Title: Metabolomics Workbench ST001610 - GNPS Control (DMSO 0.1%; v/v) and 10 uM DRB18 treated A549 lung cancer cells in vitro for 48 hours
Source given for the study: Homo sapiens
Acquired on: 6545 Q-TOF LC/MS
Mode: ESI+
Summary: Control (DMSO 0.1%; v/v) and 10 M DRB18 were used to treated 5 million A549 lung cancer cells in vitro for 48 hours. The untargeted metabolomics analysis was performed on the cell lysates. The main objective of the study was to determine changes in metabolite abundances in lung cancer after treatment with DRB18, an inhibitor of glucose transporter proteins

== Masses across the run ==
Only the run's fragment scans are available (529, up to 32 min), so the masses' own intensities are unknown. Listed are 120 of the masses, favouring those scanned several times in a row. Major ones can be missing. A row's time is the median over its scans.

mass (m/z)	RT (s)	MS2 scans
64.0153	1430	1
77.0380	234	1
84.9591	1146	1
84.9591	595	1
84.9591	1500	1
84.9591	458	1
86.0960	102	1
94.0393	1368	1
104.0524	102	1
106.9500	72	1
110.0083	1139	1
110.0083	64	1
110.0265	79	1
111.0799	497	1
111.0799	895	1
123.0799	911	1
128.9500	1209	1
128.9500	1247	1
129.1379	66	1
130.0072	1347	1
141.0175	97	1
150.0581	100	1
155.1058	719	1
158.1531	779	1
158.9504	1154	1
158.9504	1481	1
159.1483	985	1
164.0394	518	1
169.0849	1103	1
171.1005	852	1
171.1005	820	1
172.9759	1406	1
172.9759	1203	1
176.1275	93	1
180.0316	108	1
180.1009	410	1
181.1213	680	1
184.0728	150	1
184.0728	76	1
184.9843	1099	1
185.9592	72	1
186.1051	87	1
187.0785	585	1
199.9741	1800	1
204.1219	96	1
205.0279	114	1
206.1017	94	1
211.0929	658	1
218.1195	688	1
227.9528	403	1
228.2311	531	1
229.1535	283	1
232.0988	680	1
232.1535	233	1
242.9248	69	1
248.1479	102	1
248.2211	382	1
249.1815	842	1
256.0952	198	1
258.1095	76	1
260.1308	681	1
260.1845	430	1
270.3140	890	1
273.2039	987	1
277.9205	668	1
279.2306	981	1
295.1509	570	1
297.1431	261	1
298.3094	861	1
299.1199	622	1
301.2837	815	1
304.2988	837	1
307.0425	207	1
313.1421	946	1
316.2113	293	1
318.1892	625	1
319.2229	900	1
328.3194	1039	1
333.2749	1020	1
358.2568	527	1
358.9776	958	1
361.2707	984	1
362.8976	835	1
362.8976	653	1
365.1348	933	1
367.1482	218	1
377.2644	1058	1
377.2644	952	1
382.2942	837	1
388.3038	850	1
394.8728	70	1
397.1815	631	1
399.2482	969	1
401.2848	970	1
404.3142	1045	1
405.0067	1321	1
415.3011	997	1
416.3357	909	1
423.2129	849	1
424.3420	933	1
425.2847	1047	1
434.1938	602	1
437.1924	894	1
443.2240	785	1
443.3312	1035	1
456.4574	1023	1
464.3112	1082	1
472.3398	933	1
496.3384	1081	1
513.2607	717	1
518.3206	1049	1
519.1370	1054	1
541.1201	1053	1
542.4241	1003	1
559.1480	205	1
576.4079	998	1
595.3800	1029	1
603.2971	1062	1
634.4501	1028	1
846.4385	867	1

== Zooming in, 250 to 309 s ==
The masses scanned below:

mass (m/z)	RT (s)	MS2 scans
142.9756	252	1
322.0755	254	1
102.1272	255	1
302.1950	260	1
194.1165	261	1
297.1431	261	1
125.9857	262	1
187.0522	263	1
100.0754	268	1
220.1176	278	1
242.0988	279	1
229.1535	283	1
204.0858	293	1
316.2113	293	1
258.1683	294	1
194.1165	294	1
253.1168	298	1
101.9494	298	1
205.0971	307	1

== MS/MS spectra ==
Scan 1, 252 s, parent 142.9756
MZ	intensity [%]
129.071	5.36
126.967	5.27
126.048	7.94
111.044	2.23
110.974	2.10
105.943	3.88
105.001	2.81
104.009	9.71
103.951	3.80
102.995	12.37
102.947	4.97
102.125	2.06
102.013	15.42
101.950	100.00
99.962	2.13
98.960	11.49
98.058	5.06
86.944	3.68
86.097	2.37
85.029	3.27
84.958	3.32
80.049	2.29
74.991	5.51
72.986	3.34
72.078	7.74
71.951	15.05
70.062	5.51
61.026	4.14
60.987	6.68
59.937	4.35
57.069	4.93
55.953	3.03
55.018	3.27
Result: Likely inorganic or metal-containing ion. (p = 0.80)

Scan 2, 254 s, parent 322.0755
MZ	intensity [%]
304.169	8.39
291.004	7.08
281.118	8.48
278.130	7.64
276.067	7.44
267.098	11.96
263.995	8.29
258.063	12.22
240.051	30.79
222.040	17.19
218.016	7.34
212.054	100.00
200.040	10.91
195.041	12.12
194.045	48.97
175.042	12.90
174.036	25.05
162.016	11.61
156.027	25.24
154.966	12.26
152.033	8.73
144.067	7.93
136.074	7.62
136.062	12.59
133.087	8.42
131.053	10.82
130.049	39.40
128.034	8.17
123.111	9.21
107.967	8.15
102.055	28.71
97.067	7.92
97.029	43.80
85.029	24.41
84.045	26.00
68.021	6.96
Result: Ion formula probably C11H16NO10+. (p = 0.57). Likely class: Carboxylic acids and derivatives.
Fragment ions: m/z 240.051 C10H10NO6+ | m/z 222.040 C10H8NO5+ | m/z 212.054 C9H10NO5+ (loss of C2H6O5) | m/z 200.040 C4H10NO8+ (loss of C7H6O2) | m/z 194.045 C9H8NO4+ | m/z 152.033 C7H6NO3+ (loss of C4H10O7) | m/z 130.049 C5H8NO3+ (loss of C6H8O7) | m/z 128.034 C5H6NO3+ (loss of C6H10O7) | m/z 102.055 C4H8NO2+ | m/z 97.029 C5H5O2+ | m/z 85.029 C4H5O2+ | m/z 84.045 C4H6NO+
Possible structures for C11H15NO10 [M+H]+ (probability): NC(CCC(=O)OC(=O)CC(O)(CC(=O)O)C(=O)O)C(=O)O: 0.10 | NC(CCC(=O)OC(CC(=O)O)(CC(=O)O)C(=O)O)C(=O)O: 0.07 | NC(CCC(=O)O)C(=O)OC(CC(=O)O)(CC(=O)O)C(=O)O: 0.07 | NC(CCC(=O)O)C(=O)OC(=O)CC(O)(CC(=O)O)C(=O)O: 0.07 | something else: 0.69

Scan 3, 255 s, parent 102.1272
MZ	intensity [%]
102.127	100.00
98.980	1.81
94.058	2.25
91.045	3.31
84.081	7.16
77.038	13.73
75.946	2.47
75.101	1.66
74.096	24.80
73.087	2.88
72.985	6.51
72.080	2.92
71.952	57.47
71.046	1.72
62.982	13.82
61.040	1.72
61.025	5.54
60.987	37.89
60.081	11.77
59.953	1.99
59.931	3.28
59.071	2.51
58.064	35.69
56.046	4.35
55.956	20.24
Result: C6H16N+; most likely C6H15N as [M+H]+. No structure assigned. Much of the strong signal is not assigned to this ion.

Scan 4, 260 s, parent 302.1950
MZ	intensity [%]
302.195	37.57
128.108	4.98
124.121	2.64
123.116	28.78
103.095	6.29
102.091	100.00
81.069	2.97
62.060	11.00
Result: [M+H]+ of C15H27NO5; best candidate, uncertain: CC1(C)CC(OC(=O)CCC(=O)O)CC(C)(C)N1CCO. (p = 0.65).
Fragment ions: m/z 302.195 C15H28NO5+ precursor | m/z 128.108 C7H14NO+ (loss of C8H14O4) | m/z 123.116 C9H15+ (loss of C6H13NO5) | m/z 102.091 C5H12NO+ | m/z 62.060 C2H8NO+
Possible structures for C15H27NO5 [M+H]+ (probability): CC1(C)CC(OC(=O)CCC(=O)O)CC(C)(C)N1CCO: 0.65 | CC1(C)CC(O)CC(C)(C)N1CCOC(=O)CCC(=O)O: 0.05 | CCON1C(C)(C)CC(OC(=O)CCC(=O)O)CC1(C)C: 0.04 | CC(O)N1C(C)(C)CC(OC(=O)CCC(=O)O)CC1(C)C: 0.03 | something else: 0.23

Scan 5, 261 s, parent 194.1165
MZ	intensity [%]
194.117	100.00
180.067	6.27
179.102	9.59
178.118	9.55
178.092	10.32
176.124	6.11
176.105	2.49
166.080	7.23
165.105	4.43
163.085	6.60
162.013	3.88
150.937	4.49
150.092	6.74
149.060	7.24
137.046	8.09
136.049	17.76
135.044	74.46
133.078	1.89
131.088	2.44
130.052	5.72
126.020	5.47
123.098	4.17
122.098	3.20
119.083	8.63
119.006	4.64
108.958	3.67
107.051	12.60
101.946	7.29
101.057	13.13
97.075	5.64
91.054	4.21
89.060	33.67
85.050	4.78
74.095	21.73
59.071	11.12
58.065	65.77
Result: C11H16NO2+; most likely C11H15NO2 as [M+H]+. No structure assigned. (p = 0.81).
Fragment ions: m/z 194.117 C11H16NO2+ precursor | m/z 150.092 C9H12NO+ (loss of C2H4O) | m/z 149.060 C9H9O2+ (loss of C2H7N) | m/z 135.044 C8H7O2+ (loss of C3H9N) | m/z 91.054 C7H7+ (loss of C4H9NO2) | m/z 74.095 C4H12N+ (loss of C7H4O2) | m/z 58.065 C3H8N+ (loss of C8H8O2)

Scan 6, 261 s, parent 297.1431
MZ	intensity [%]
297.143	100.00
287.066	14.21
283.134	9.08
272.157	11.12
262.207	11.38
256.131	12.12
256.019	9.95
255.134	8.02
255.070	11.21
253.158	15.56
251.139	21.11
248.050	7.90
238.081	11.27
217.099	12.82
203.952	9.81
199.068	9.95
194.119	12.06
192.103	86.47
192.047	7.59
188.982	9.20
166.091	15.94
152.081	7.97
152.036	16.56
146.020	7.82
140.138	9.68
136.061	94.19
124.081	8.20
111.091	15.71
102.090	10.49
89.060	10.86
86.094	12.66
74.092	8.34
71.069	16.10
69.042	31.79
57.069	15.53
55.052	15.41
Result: Mass differences fit CH2O2 to 251.139. Small ions: 111.091 C6H11N2+, 89.060 C4H9O2+, 57.069 C4H9+.

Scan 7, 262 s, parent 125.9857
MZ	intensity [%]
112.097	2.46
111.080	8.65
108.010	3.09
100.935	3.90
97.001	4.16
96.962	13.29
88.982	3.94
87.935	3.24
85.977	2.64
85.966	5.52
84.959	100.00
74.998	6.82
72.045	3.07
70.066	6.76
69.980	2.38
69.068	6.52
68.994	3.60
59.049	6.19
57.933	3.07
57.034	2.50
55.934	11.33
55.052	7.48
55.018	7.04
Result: Likely inorganic or metal-containing ion. This scan alone may not settle the call. (p = 0.66)

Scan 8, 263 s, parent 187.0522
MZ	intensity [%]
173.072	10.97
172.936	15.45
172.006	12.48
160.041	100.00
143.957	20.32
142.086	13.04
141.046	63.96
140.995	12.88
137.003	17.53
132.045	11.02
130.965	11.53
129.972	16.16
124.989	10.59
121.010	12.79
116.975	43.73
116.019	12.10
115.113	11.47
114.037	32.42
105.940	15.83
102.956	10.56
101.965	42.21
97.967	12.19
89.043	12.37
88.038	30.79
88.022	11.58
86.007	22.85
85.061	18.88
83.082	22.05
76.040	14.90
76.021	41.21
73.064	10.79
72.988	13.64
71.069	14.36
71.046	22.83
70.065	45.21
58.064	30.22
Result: Mass differences fit HCN to 160.041. Small ions: 88.038 C3H6NO2+, 70.065 C4H8N+.

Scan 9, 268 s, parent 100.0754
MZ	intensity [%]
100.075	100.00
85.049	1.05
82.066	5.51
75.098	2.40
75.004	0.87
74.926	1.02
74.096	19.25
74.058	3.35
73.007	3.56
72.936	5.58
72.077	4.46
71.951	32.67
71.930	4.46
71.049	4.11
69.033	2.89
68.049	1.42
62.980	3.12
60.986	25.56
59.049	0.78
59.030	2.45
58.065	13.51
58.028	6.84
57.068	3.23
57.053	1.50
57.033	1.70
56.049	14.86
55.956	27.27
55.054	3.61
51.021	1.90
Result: C5H10NO+; most likely C5H9NO as [M+H]+. No structure assigned.

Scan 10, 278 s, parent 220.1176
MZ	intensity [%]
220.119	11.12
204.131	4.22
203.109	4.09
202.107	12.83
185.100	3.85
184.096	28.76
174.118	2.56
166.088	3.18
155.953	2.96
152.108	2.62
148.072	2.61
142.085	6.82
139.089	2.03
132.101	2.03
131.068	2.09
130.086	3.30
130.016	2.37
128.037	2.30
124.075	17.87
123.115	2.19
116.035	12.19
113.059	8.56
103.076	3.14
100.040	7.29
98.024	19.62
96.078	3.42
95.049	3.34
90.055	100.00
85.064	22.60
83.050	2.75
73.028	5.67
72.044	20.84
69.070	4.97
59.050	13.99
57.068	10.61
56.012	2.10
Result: Level 2: pantothenic acid | C9H17NO5 | [M+H]+ | CC(C)(CO)C(O)C(=O)NCCC(=O)O.
Fragment ions: m/z 220.119 C9H18NO5+ precursor | m/z 202.107 C9H16NO4+ (loss of H2O) | m/z 184.096 C9H14NO3+ (loss of 2 H2O) | m/z 142.085 C7H12NO2+ (loss of C2H6O3) | m/z 130.086 C6H12NO2+ (loss of C3H6O3) | m/z 124.075 C7H10NO+ | m/z 113.059 C6H9O2+ (loss of C3H9NO3) | m/z 103.076 C5H11O2+ (loss of C4H7NO3) | m/z 100.040 C4H6NO2+ (loss of C5H12O3) | m/z 98.024 C4H4NO2+ | m/z 95.049 C6H7O+ | m/z 90.055 C3H8NO2+ (loss of C6H10O3) | m/z 85.064 C5H9O+ (loss of C4H9NO4) | m/z 83.050 C5H7O+ (loss of C4H11NO4) | m/z 73.028 C3H5O2+ (loss of C6H13NO3) | m/z 72.044 C3H6NO+ (loss of C6H12O4) | m/z 69.070 C5H9+ (loss of C4H9NO5) | m/z 59.050 C3H7O+ (loss of C6H11NO4)

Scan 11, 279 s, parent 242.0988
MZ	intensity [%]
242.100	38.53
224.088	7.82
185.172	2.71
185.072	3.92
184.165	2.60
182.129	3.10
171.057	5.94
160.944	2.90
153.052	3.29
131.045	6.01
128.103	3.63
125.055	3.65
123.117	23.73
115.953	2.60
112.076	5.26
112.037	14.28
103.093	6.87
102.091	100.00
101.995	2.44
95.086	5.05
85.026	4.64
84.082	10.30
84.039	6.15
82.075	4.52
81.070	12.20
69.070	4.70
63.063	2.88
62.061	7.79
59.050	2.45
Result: Elutes with scan 10, and the two masses fit one molecule, C9H17NO5, as [M+H]+ there and [M+Na]+ here. So this ion is probably C9H17NNaO5+.
Fragment ions: m/z 242.100 C9H17NNaO5+ precursor | m/z 224.088 C9H15NNaO4+ (loss of H2O) | m/z 112.076 C6H10NO+ (loss of C3H7NaO4) | m/z 112.037 C3H7NNaO2+ (loss of C6H10O3) | m/z 102.091 C5H12NO+ (loss of C4H5NaO4) | m/z 95.086 C7H11+ (loss of C2H6NNaO5) | m/z 85.026 C2H6NaO2+ (loss of C7H11NO3) | m/z 81.070 C6H9+ (loss of C3H8NNaO5) | m/z 69.070 C5H9+ (loss of C4H8NNaO5) | m/z 62.061 C2H8NO+ (loss of C7H9NaO4)
Possible structures for C9H17NO5 [M+Na]+ (probability): pantothenic acid, CC(C)(CO)C(O)C(=O)NCCC(=O)O: 0.10 | something else: 0.90

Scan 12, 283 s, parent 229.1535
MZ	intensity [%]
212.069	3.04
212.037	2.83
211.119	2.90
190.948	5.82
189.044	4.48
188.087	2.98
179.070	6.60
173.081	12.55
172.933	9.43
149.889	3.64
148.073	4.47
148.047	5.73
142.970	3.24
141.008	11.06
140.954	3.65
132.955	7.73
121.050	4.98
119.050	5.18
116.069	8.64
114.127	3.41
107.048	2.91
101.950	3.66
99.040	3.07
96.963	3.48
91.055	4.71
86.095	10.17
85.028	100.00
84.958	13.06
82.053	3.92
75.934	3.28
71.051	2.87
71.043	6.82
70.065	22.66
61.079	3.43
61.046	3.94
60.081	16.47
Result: Ion formula probably C11H21N2O3+. (p = 0.55).
Fragment ions: m/z 119.050 C8H7O+ | m/z 116.069 C5H10NO2+ (loss of C6H11NO) | m/z 91.055 C7H7+ | m/z 86.095 C5H12N+ (loss of C6H9NO3) | m/z 85.028 C4H5O2+ (loss of C7H16N2O) | m/z 70.065 C4H8N+ (loss of C7H13NO3) | m/z 60.081 C3H10N+ (loss of C8H11NO3)

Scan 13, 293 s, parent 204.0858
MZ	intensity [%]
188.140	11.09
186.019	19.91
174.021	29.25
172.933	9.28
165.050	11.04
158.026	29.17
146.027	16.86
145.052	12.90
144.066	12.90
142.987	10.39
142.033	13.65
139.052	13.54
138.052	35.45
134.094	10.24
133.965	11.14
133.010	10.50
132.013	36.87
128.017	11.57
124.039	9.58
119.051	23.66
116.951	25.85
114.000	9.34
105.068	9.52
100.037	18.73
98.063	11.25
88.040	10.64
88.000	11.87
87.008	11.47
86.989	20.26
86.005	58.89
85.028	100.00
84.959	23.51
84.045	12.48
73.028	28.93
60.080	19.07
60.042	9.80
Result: Ion formula probably C8H14NO5+. Much of the strong signal is not assigned to this ion.

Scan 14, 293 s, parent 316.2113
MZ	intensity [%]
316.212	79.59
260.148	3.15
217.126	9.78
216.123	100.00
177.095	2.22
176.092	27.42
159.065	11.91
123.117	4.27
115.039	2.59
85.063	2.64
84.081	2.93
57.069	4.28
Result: [M+H]+ of C16H29NO5; best candidate, uncertain: COC(=O)CCC(=O)OCCN1C(C)(C)CC(O)CC1(C)C. (p = 0.65).
Fragment ions: m/z 316.212 C16H30NO5+ precursor | m/z 216.123 C10H18NO4+ (loss of C6H12O) | m/z 176.092 C7H14NO4+ (loss of C9H16O) | m/z 159.065 C7H11O4+ (loss of C9H19NO) | m/z 123.117 C9H15+ (loss of C7H15NO5) | m/z 57.069 C4H9+
Possible structures for C16H29NO5 [M+H]+ (probability): COC(=O)CCC(=O)OCCN1C(C)(C)CC(O)CC1(C)C: 0.65 | C=C(CC(=O)OC)OOCCN1C(C)(C)CC(O)CC1(C)C: 0.06 | COC(=O)CCC(=O)OCCN1C(C)(C)CCC(O)C1(C)C: 0.03 | something else: 0.26

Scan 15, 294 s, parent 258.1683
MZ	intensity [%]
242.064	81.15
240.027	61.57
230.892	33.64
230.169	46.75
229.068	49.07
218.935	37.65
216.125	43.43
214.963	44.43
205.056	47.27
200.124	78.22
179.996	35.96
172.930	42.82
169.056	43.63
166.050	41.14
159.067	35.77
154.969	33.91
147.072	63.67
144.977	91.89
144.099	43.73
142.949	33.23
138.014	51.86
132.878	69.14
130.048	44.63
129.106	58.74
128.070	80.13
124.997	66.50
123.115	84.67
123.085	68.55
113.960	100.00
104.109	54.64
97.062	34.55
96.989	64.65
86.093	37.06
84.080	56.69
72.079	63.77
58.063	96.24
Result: Small ions: 84.080 C5H10N+, 72.079 C4H10N+.

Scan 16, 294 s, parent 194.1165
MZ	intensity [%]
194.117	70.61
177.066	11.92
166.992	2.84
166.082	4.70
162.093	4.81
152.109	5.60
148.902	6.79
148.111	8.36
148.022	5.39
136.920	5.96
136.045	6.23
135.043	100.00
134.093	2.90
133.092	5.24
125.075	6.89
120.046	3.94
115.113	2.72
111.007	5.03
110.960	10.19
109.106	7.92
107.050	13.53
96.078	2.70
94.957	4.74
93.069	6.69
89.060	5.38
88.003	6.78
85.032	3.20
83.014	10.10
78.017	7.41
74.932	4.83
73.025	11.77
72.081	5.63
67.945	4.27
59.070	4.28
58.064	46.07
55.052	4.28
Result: The ion is C11H16NO2+. (p = 1.00).
Fragment ions: m/z 194.117 C11H16NO2+ precursor | m/z 148.111 C10H14N+ (loss of CH2O2) | m/z 135.043 C8H7O2+ (loss of C3H9N) | m/z 107.050 C7H7O+ (loss of C4H9NO) | m/z 93.069 C7H9+ (loss of C4H7NO2) | m/z 83.014 C4H3O2+ (loss of C7H13N) | m/z 72.081 C4H10N+ (loss of C7H6O2)

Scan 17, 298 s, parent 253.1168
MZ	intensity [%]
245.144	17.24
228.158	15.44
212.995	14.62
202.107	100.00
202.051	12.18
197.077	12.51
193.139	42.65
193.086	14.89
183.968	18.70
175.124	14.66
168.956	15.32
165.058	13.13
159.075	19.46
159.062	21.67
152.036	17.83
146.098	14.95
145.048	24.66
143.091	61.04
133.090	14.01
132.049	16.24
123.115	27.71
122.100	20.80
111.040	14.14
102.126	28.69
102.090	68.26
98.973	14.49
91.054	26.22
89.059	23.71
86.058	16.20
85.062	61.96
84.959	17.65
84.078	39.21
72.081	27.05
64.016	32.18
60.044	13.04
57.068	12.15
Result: Ion formula probably C12H17N2O4+. The call may need more than this one scan.

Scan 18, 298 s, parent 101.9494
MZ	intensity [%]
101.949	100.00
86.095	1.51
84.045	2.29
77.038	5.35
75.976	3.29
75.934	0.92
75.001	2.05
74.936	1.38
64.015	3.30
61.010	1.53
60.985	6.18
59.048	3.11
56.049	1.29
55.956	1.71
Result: Not annotated.

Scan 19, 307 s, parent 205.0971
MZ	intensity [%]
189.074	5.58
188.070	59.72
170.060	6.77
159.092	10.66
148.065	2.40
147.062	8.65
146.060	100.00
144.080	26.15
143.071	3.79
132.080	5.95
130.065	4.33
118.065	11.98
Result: [M+H]+ of Tryptophan (C11H12N2O2); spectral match. NC(Cc1c[nH]c2ccccc12)C(=O)O The isomer O=C(O)CNCc1c[nH]c2ccccc12 fits about as well.
Fragment ions: m/z 188.070 C11H10NO2+ (loss of NH3) | m/z 170.060 C11H8NO+ (loss of H2O + NH3) | m/z 159.092 C10H11N2+ (loss of CH2O2) | m/z 146.060 C9H8NO+ (loss of C2H5NO) | m/z 144.080 C10H10N+ (loss of CH3NO2) | m/z 132.080 C9H10N+ (loss of C2H3NO2) | m/z 130.065 C9H8N+ (loss of C2H5NO2) | m/z 118.065 C8H8N+ (loss of C3H5NO2)

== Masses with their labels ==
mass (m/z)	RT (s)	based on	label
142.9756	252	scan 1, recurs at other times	probably an inorganic or metal-containing ion (perhaps background, or a peak's tail)
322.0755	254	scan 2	tentatively C11H16NO10+
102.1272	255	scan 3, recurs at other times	probably C6H15N [M+H]+ (the spectrum may be mixed) (perhaps background, or a peak's tail)
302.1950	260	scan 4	tentatively CC1(C)CC(OC(=O)CCC(=O)O)CC(C)(C)N1CCO, C15H27NO5 [M+H]+, usually a lab contaminant
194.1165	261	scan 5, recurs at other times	probably C11H15NO2 [M+H]+ (perhaps background, or a peak's tail)
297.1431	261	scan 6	not assigned
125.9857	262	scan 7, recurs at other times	probably an inorganic or metal-containing ion (perhaps background, or a peak's tail)
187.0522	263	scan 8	not assigned
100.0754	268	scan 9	probably C5H9NO [M+H]+
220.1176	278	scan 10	putatively pantothenic acid, C9H17NO5 [M+H]+
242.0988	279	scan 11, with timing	probably [M+Na]+ of the molecule that gives 220.1176 (putatively pantothenic acid)
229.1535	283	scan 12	tentatively C11H21N2O3+
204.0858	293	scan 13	tentatively C8H14NO5+ (the spectrum may be mixed)
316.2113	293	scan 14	tentatively COC(=O)CCC(=O)OCCN1C(C)(C)CC(O)CC1(C)C, C16H29NO5 [M+H]+, usually a lab contaminant
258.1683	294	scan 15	not assigned
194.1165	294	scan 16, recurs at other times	C11H16NO2+ (perhaps background, or a peak's tail)
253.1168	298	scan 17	tentatively C12H17N2O4+
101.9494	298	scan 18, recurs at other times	not assigned (perhaps background, or a peak's tail)
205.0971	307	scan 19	putatively Tryptophan or an isomer, C11H12N2O2 [M+H]+

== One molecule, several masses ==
- At 278 s, 2 masses probably come from one molecule, putatively pantothenic acid (C9H17NO5): 220.1176 [M+H]+ and 242.0988 [M+Na]+.